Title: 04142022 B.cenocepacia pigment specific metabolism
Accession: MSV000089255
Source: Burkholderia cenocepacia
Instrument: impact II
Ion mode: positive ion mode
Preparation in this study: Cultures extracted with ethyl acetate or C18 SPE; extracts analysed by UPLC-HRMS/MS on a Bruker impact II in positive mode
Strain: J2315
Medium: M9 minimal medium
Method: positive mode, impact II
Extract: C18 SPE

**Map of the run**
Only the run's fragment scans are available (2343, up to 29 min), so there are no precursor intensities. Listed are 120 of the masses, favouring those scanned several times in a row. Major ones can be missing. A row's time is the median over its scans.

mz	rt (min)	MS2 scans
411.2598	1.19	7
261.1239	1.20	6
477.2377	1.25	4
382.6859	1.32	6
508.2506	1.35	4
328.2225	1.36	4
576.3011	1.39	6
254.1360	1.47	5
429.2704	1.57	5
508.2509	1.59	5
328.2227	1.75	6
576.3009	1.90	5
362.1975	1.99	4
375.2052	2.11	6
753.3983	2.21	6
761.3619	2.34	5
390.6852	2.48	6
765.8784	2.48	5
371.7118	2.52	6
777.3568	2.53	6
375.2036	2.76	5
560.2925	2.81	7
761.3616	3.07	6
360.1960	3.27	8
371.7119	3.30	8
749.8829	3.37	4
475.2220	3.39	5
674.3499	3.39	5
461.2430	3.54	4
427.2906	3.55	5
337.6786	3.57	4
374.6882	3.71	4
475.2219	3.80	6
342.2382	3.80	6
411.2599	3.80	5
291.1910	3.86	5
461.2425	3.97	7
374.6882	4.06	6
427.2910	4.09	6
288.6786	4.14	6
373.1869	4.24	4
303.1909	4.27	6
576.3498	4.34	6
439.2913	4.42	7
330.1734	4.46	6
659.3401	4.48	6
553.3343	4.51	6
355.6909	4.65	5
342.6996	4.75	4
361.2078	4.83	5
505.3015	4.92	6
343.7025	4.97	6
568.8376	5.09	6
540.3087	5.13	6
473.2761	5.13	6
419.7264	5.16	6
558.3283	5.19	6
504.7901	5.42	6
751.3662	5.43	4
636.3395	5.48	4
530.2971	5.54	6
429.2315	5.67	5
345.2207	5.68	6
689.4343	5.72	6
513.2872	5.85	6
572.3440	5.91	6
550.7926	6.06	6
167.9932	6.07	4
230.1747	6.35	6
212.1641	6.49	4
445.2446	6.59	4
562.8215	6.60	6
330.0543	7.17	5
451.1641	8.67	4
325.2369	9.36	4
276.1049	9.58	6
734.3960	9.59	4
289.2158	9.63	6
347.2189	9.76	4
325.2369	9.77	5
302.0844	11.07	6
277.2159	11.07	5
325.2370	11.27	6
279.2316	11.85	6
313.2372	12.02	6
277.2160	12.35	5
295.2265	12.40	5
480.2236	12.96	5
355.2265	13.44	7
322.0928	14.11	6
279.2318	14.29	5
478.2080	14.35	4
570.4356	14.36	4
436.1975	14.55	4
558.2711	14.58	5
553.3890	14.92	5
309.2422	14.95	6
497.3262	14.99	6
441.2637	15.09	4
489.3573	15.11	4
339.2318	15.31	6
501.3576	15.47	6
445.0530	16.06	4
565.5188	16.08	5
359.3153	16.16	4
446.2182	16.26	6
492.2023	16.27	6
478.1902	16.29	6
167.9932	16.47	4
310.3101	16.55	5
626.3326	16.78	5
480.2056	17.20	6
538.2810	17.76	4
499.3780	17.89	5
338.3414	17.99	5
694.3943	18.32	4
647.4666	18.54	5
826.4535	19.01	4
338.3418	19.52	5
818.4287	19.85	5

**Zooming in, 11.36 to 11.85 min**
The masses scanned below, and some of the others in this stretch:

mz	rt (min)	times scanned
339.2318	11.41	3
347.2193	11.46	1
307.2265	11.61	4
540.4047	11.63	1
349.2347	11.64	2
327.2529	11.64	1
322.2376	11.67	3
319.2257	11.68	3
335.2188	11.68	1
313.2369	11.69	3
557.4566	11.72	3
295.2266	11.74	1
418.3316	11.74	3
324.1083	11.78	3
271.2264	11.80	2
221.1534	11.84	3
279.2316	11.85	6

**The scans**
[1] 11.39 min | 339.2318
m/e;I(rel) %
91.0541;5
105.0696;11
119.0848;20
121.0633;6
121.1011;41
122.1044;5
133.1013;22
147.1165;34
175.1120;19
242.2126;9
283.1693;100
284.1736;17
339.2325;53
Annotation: Composition C23H31O2+; not identified further. (p = 0.92).
Peak assignments: 91.0541: C7H7+; 105.0696: C8H9+; 119.0848: C9H11+; 121.1011: C9H13+; 133.1013: C10H13+; 147.1165: C11H15+; 175.1120: C12H15O+; 283.1693: C19H23O2+ (C4H8 lost); 339.2325: C23H31O2+ precursor

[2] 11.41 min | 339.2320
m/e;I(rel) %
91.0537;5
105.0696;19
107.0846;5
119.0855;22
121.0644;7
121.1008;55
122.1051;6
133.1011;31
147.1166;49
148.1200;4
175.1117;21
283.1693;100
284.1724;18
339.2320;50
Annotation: Composition C23H31O2+; not identified further. (p = 0.92).
Peak assignments: 91.0537: C7H7+; 105.0696: C8H9+; 107.0846: C8H11+; 119.0855: C9H11+; 121.0644: C8H9O+; 121.1008: C9H13+; 133.1011: C10H13+; 147.1166: C11H15+; 175.1117: C12H15O+; 283.1693: C19H23O2+ (C4H8 lost); 339.2320: C23H31O2+ precursor

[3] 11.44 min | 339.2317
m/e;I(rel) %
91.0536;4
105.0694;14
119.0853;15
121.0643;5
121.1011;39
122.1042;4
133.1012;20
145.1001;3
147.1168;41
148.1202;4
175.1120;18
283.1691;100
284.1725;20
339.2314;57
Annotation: Composition C23H31O2+; not identified further. (p = 0.92).
Peak assignments: 105.0694: C8H9+; 119.0853: C9H11+; 121.0643: C8H9O+; 121.1011: C9H13+; 133.1012: C10H13+; 147.1168: C11H15+; 175.1120: C12H15O+; 283.1691: C19H23O2+ (C4H8 lost); 339.2314: C23H31O2+ precursor

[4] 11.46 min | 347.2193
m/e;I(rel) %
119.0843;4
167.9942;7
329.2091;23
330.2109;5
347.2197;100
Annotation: Best ion formula, uncertain: C19H32NaO4+. (p = 0.83).
Peak assignments: 119.0843: C9H11+; 329.2091: C19H30NaO3+ (H2O lost); 347.2197: C19H32NaO4+ precursor

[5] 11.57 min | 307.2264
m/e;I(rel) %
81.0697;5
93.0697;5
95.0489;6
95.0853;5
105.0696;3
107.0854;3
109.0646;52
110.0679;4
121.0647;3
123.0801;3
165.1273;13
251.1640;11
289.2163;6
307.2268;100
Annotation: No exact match. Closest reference: FA 18:3;O2 ([M+H-H2O]+ 293.2111), shifted by +14.0157 (+CH2). (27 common, 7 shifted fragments) Ion formula C19H31O3+. The link is tentative.
Peak assignments: 81.0697: C6H9+; 93.0697: C7H9+; 95.0489: C6H7O+; 95.0853: C7H11+; 105.0696: C8H9+; 107.0854: C8H11+; 109.0646: C7H9O+; 121.0647: C8H9O+; 123.0801: C8H11O+; 165.1273: C11H17O+; 289.2163: C19H29O2+ (H2O lost); 307.2268: C19H31O3+ precursor

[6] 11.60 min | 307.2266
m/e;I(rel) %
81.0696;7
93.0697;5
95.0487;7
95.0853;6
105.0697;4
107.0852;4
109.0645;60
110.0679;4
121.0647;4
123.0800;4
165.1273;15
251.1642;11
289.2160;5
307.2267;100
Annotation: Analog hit: FA 18:3;O2 | [M+H-H2O]+ | delta +14.0157 | +CH2. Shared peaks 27, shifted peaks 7. That gives C19H31O3+. The formula is firmer than the structure.
Peak assignments: 81.0696: C6H9+; 93.0697: C7H9+; 95.0487: C6H7O+; 95.0853: C7H11+; 105.0697: C8H9+; 107.0852: C8H11+; 109.0645: C7H9O+; 121.0647: C8H9O+; 123.0800: C8H11O+; 165.1273: C11H17O+; 289.2160: C19H29O2+ (H2O lost); 307.2267: C19H31O3+ precursor

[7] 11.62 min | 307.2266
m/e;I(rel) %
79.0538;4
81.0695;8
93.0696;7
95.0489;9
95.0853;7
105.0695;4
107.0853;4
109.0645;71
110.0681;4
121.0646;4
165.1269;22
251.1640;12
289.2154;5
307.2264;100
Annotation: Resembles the [M+H-H2O]+ spectrum of FA 18:3;O2 (m/z 293.2111); the precursor differs by +CH2. 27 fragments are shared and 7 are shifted. That gives C19H31O3+. The scaffold is a hypothesis.
Peak assignments: 79.0538: C6H7+; 81.0695: C6H9+; 93.0696: C7H9+; 95.0489: C6H7O+; 95.0853: C7H11+; 105.0695: C8H9+; 107.0853: C8H11+; 109.0645: C7H9O+; 121.0646: C8H9O+; 165.1269: C11H17O+; 289.2154: C19H29O2+ (H2O lost); 307.2264: C19H31O3+ precursor

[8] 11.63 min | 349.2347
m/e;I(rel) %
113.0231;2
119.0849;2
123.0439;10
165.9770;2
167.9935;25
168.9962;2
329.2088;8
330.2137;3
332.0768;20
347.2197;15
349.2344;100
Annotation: Composition C19H34NaO4+; not identified further. This ion alone may not settle the call.

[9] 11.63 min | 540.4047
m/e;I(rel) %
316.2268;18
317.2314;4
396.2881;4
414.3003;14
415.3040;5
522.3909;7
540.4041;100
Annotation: Best ion formula, uncertain: C34H54NO4+. (p = 0.51).
Peak assignments: 316.2268: C20H30NO2+; 396.2881: C26H38NO2+; 414.3003: C26H40NO3+; 522.3909: C34H52NO3+ (H2O lost); 540.4041: C34H54NO4+ precursor

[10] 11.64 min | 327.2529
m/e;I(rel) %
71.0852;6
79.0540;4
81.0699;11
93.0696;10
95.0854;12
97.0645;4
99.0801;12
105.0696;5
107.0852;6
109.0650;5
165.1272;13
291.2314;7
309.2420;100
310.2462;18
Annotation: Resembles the [M+H]+ spectrum of FA 18:2;O (m/z 297.2424); the precursor differs by +CH2O. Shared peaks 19, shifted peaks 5. So [M+H]+ of C19H34O4. The formula is firmer than the structure.
Peak assignments: 79.0540: C6H7+; 81.0699: C6H9+; 93.0696: C7H9+; 95.0854: C7H11+; 99.0801: C6H11O+; 105.0696: C8H9+; 107.0852: C8H11+; 109.0650: C7H9O+; 165.1272: C11H17O+; 291.2314: C19H31O2+ (2 H2O lost); 309.2420: C19H33O3+ (H2O lost)

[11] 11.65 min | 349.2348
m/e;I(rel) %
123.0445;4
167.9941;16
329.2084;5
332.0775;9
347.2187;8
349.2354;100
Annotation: Comes out with scan 10, and together they fit one molecule, C19H34O4, as [M+H]+ there and [M+Na]+ here. So this ion is probably C19H34NaO4+.

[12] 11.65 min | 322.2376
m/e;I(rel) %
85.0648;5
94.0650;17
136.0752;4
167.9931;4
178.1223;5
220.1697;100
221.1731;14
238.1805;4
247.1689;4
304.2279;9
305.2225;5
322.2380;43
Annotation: Composition C19H32NO3+; not identified further. (p = 0.98).
Peak assignments: 85.0648: C5H9O+; 94.0650: C6H8N+; 178.1223: C11H16NO+; 220.1697: C14H22NO+; 247.1689: C16H23O2+ (C3H9NO lost); 322.2380: C19H32NO3+ precursor

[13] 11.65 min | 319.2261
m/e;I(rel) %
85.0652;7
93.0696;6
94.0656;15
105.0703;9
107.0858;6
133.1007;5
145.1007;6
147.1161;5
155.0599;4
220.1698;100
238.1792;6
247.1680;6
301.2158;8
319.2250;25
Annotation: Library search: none. No confident formula. Small ions: 145.1007 C11H13+, 133.1007 C10H13+, 107.0858 C8H11+, 93.0696 C7H9+, 85.0652 C5H9O+.

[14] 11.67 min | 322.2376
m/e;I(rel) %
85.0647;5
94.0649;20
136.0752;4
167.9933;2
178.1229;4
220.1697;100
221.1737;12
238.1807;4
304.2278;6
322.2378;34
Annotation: Composition C19H32NO3+; not identified further. (p = 0.98).
Peak assignments: 85.0647: C5H9O+; 94.0649: C6H8N+; 178.1229: C11H16NO+; 220.1697: C14H22NO+; 322.2378: C19H32NO3+ precursor

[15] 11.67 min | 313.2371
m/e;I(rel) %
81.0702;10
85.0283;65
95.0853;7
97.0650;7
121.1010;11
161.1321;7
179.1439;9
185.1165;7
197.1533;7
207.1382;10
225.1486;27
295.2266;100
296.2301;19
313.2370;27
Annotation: Likely formula C18H32O4 ([M+H]+, ion C18H33O4+). (p = 0.85).
Peak assignments: 81.0702: C6H9+; 85.0283: C4H5O2+; 95.0853: C7H11+; 97.0650: C6H9O+; 121.1010: C9H13+; 161.1321: C12H17+; 185.1165: C10H17O3+; 197.1533: C12H21O2+; 225.1486: C13H21O3+ (C5H12O lost); 295.2266: C18H31O3+ (H2O lost); 313.2370: C18H33O4+ precursor

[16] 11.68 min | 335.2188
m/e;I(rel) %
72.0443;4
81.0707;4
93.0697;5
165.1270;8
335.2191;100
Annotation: Appears at about the same time as scan 15, and the two masses fit one molecule, C18H32O4, as [M+H]+ there and [M+Na]+ here. The ion is then C18H32NaO4+.
Peak assignments: 93.0697: C7H9+; 165.1270: C11H17O+; 335.2191: C18H32NaO4+ precursor

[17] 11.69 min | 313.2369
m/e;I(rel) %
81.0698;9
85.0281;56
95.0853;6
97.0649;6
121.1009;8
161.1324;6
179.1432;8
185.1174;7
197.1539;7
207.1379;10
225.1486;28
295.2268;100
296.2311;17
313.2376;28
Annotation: Likely formula C18H32O4 ([M+H]+, ion C18H33O4+). (p = 0.85).
Peak assignments: 81.0698: C6H9+; 85.0281: C4H5O2+; 95.0853: C7H11+; 97.0649: C6H9O+; 121.1009: C9H13+; 161.1324: C12H17+; 179.1432: C12H19O+; 185.1174: C10H17O3+; 197.1539: C12H21O2+; 225.1486: C13H21O3+ (C5H12O lost); 295.2268: C18H31O3+ (H2O lost); 313.2376: C18H33O4+ precursor

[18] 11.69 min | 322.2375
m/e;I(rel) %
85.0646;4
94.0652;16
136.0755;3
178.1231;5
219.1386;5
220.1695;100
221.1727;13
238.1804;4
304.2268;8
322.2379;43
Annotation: Composition C19H32NO3+; not identified further. (p = 0.98).
Peak assignments: 85.0646: C5H9O+; 94.0652: C6H8N+; 178.1231: C11H16NO+; 220.1695: C14H22NO+; 238.1804: C14H24NO2+ (C5H8O lost); 304.2268: C19H30NO2+ (H2O lost); 322.2379: C19H32NO3+ precursor

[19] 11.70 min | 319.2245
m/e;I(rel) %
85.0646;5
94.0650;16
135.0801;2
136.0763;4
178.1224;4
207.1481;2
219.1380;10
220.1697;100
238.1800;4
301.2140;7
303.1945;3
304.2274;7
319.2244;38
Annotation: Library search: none. No confident formula. Small ions: 94.0650 C6H8N+, 85.0646 C5H9O+.

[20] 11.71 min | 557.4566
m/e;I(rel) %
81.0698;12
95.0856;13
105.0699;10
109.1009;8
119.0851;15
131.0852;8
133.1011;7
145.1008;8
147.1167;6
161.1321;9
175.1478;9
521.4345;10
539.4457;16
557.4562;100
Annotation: Composition C36H61O4+; not identified further. (p = 1.00). Class: Fatty Acyls.
Peak assignments: 81.0698: C6H9+; 95.0856: C7H11+; 105.0699: C8H9+; 109.1009: C8H13+; 119.0851: C9H11+; 131.0852: C10H11+; 133.1011: C10H13+; 145.1008: C11H13+; 147.1167: C11H15+; 161.1321: C12H17+; 175.1478: C13H19+; 521.4345: C36H57O2+ (2 H2O lost); 539.4457: C36H59O3+ (H2O lost); 557.4562: C36H61O4+ precursor

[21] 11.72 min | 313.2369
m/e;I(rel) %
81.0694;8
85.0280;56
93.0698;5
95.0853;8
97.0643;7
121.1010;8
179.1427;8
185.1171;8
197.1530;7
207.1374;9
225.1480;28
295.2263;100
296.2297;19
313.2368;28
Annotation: Likely formula C18H32O4 ([M+H]+, ion C18H33O4+). (p = 0.85).
Peak assignments: 81.0694: C6H9+; 85.0280: C4H5O2+; 93.0698: C7H9+; 95.0853: C7H11+; 97.0643: C6H9O+; 121.1010: C9H13+; 179.1427: C12H19O+; 185.1171: C10H17O3+; 197.1530: C12H21O2+; 225.1480: C13H21O3+ (C5H12O lost); 295.2263: C18H31O3+ (H2O lost); 313.2368: C18H33O4+ precursor

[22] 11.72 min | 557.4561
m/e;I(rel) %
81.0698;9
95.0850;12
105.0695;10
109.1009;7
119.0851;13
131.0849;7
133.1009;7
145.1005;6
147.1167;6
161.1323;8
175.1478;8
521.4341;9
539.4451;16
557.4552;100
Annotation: Best ion formula, uncertain: C36H61O4+. (p = 0.70).
Peak assignments: 81.0698: C6H9+; 95.0850: C7H11+; 105.0695: C8H9+; 109.1009: C8H13+; 119.0851: C9H11+; 131.0849: C10H11+; 133.1009: C10H13+; 145.1005: C11H13+; 147.1167: C11H15+; 161.1323: C12H17+; 175.1478: C13H19+; 521.4341: C36H57O2+ (2 H2O lost); 539.4451: C36H59O3+ (H2O lost); 557.4552: C36H61O4+ precursor

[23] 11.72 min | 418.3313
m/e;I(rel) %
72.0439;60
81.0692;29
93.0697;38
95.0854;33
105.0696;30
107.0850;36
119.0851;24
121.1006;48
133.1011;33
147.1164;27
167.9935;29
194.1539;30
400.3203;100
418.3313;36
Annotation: Composition C26H44NO3+; not identified further. (p = 1.00). Class: Steroids and steroid derivatives.
Peak assignments: 72.0439: C3H6NO+; 81.0692: C6H9+; 93.0697: C7H9+; 95.0854: C7H11+; 105.0696: C8H9+; 107.0850: C8H11+; 119.0851: C9H11+; 121.1006: C9H13+; 133.1011: C10H13+; 147.1164: C11H15+; 194.1539: C12H20NO+; 400.3203: C26H42NO2+ (H2O lost); 418.3313: C26H44NO3+ precursor

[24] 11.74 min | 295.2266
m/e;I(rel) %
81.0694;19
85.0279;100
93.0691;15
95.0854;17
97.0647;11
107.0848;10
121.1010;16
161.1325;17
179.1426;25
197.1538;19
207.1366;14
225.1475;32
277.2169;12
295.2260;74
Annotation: Appears at about the same time as scan 15, and together they fit one molecule, C18H32O4, as [M+H]+ there and [M+H-H2O]+ here. So this ion is probably C18H31O3+.
Peak assignments: 81.0694: C6H9+; 85.0279: C4H5O2+; 93.0691: C7H9+; 95.0854: C7H11+; 97.0647: C6H9O+; 107.0848: C8H11+; 121.1010: C9H13+; 161.1325: C12H17+; 179.1426: C12H19O+; 197.1538: C12H21O2+ (C6H10O lost); 207.1366: C13H19O2+ (C5H12O lost); 225.1475: C13H21O3+ (C5H10 lost); 295.2260: C18H31O3+ precursor

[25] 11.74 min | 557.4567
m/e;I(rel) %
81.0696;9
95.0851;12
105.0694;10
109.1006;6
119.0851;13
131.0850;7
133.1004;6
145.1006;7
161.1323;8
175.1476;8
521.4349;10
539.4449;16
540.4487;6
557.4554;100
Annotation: Best ion formula, uncertain: C36H61O4+. (p = 0.81).
Peak assignments: 81.0696: C6H9+; 95.0851: C7H11+; 105.0694: C8H9+; 109.1006: C8H13+; 119.0851: C9H11+; 131.0850: C10H11+; 133.1004: C10H13+; 145.1006: C11H13+; 161.1323: C12H17+; 175.1476: C13H19+; 521.4349: C36H57O2+ (2 H2O lost); 539.4449: C36H59O3+ (H2O lost); 557.4554: C36H61O4+ precursor

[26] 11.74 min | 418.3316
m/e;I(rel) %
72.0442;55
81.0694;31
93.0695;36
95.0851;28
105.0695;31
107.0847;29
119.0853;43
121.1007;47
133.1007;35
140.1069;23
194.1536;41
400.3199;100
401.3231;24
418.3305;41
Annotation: Composition C26H44NO3+; not identified further. (p = 1.00). Class: Steroids and steroid derivatives.
Peak assignments: 72.0442: C3H6NO+; 81.0694: C6H9+; 93.0695: C7H9+; 95.0851: C7H11+; 105.0695: C8H9+; 107.0847: C8H11+; 119.0853: C9H11+; 121.1007: C9H13+; 133.1007: C10H13+; 140.1069: C8H14NO+; 194.1536: C12H20NO+; 400.3199: C26H42NO2+ (H2O lost); 418.3305: C26H44NO3+ precursor

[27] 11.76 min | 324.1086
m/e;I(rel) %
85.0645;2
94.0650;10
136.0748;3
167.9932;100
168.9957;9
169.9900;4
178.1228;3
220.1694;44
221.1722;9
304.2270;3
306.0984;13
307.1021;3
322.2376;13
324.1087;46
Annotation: Likely formula C16H21NO2S2 ([M+H]+, ion C16H22NO2S2+). (p = 0.84). Class: Benzothiazoles. This scan alone may not settle the call.
Ranked candidates for C16H21NO2S2 [M+H]+: O=C(O)CCCCCCCCSc1nc2ccccc2s1 (in silico): 0.16; none of these: 0.84
Peak assignments: 94.0650: C6H8N+; 167.9932: C7H6NS2+; 220.1694: C14H22NO+; 306.0984: C16H20NOS2+ (H2O lost); 324.1087: C16H22NO2S2+ precursor

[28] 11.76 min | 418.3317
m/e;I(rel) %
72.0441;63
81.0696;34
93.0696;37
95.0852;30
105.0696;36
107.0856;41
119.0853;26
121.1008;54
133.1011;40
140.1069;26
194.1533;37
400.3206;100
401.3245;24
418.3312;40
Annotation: Composition C26H44NO3+; not identified further. (p = 1.00). Class: Steroids and steroid derivatives.
Peak assignments: 72.0441: C3H6NO+; 81.0696: C6H9+; 93.0696: C7H9+; 95.0852: C7H11+; 105.0696: C8H9+; 107.0856: C8H11+; 119.0853: C9H11+; 121.1008: C9H13+; 133.1011: C10H13+; 140.1069: C8H14NO+; 194.1533: C12H20NO+; 400.3206: C26H42NO2+ (H2O lost); 418.3312: C26H44NO3+ precursor

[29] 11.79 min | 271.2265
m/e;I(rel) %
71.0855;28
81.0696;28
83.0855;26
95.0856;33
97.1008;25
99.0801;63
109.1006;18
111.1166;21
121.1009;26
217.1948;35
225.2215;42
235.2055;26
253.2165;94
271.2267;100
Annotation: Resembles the [M+H]+ spectrum of FA 18:2;O (m/z 297.2424); the precursor differs by -C2H2. 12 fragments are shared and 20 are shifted. So [M+H]+ of C16H30O3. Suggests C2H2 fewer. Treat the relationship as a lead only.
Peak assignments: 71.0855: C5H11+; 81.0696: C6H9+; 83.0855: C6H11+; 95.0856: C7H11+; 97.1008: C7H13+; 99.0801: C6H11O+; 109.1006: C8H13+; 111.1166: C8H15+; 121.1009: C9H13+; 217.1948: C16H25+ (3 H2O lost); 225.2215: C15H29O+ (CH2O2 lost); 235.2055: C16H27O+ (2 H2O lost); 253.2165: C16H29O2+ (H2O lost); 271.2267: C16H31O3+ precursor

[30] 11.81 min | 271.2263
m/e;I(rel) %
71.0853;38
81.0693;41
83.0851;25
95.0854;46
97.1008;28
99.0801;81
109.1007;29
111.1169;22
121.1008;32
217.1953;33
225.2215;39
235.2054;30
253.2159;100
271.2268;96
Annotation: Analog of FA 18:2;O; mass difference -26.0157, -C2H2. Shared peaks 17, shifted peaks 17. That gives C16H30O3 ([M+H]+). Probably C2H2 fewer; the site is not known. The formula is firmer than the structure.
Peak assignments: 71.0853: C5H11+; 81.0693: C6H9+; 83.0851: C6H11+; 95.0854: C7H11+; 97.1008: C7H13+; 99.0801: C6H11O+; 109.1007: C8H13+; 111.1169: C8H15+; 121.1008: C9H13+; 217.1953: C16H25+ (3 H2O lost); 225.2215: C15H29O+ (CH2O2 lost); 235.2054: C16H27O+ (2 H2O lost); 253.2159: C16H29O2+ (H2O lost); 271.2268: C16H31O3+ precursor

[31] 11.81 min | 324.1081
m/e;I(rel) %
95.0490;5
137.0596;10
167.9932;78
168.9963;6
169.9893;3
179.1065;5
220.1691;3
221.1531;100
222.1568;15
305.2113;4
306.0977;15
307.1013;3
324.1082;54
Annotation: Likely formula C16H21NO2S2 ([M+H]+, ion C16H22NO2S2+). (p = 0.91). Class: Benzothiazoles.
Ranked candidates for C16H21NO2S2 [M+H]+: O=C(O)CCCCCCCCSc1nc2ccccc2s1 (in silico): 0.20; none of these: 0.80
Peak assignments: 95.0490: C6H7O+; 137.0596: C8H9O2+; 167.9932: C7H6NS2+; 179.1065: C11H15O2+; 221.1531: C14H21O2+; 306.0977: C16H20NOS2+ (H2O lost); 324.1082: C16H22NO2S2+ precursor

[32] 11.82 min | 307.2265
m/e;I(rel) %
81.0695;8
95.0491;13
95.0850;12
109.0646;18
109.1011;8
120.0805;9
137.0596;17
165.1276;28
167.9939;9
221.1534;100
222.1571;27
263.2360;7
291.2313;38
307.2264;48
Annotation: Composition C19H31O3+; not identified further. (p = 1.00).
Peak assignments: 81.0695: C6H9+; 95.0491: C6H7O+; 95.0850: C7H11+; 109.0646: C7H9O+; 109.1011: C8H13+; 137.0596: C8H9O2+; 165.1276: C11H17O+; 221.1534: C14H21O2+ (C5H10O lost); 263.2360: C18H31O+ (CO2 lost); 307.2264: C19H31O3+ precursor

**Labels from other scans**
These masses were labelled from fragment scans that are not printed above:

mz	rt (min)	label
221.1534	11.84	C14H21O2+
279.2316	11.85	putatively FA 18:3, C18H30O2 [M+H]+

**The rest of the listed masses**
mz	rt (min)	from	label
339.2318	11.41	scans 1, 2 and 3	C23H31O2+
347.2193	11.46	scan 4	tentatively C19H32NaO4+
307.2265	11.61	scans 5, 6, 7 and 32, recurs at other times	C19H31O3+ (perhaps background, or a peak's tail)
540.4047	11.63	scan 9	tentatively C34H54NO4+
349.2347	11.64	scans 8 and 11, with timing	probably [M+Na]+ of the molecule that gives 327.2529 (C19H34O4)
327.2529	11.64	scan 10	probably C19H34O4 [M+H]+
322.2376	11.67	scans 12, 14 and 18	C19H32NO3+
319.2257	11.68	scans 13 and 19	unknown
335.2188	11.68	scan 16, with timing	probably [M+Na]+ of the molecule that gives 313.2369 (C18H32O4)
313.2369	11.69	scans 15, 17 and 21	probably C18H32O4 [M+H]+
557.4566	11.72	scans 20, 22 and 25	C36H61O4+
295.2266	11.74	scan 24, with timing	probably [M+H-H2O]+ of the molecule that gives 313.2369 (C18H32O4)
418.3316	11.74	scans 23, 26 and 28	C26H44NO3+
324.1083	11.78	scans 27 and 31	probably C16H21NO2S2 [M+H]+
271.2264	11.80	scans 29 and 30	probably C16H30O3 [M+H]+

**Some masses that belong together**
- At 11.64 min, 2 masses probably come from one molecule, C19H34O4: 327.2529 [M+H]+ and 349.2347 [M+Na]+.
- At 11.69 min, 3 masses probably come from one molecule, C18H32O4: 313.2369 [M+H]+, 335.2188 [M+Na]+ and 295.2266 [M+H-H2O]+.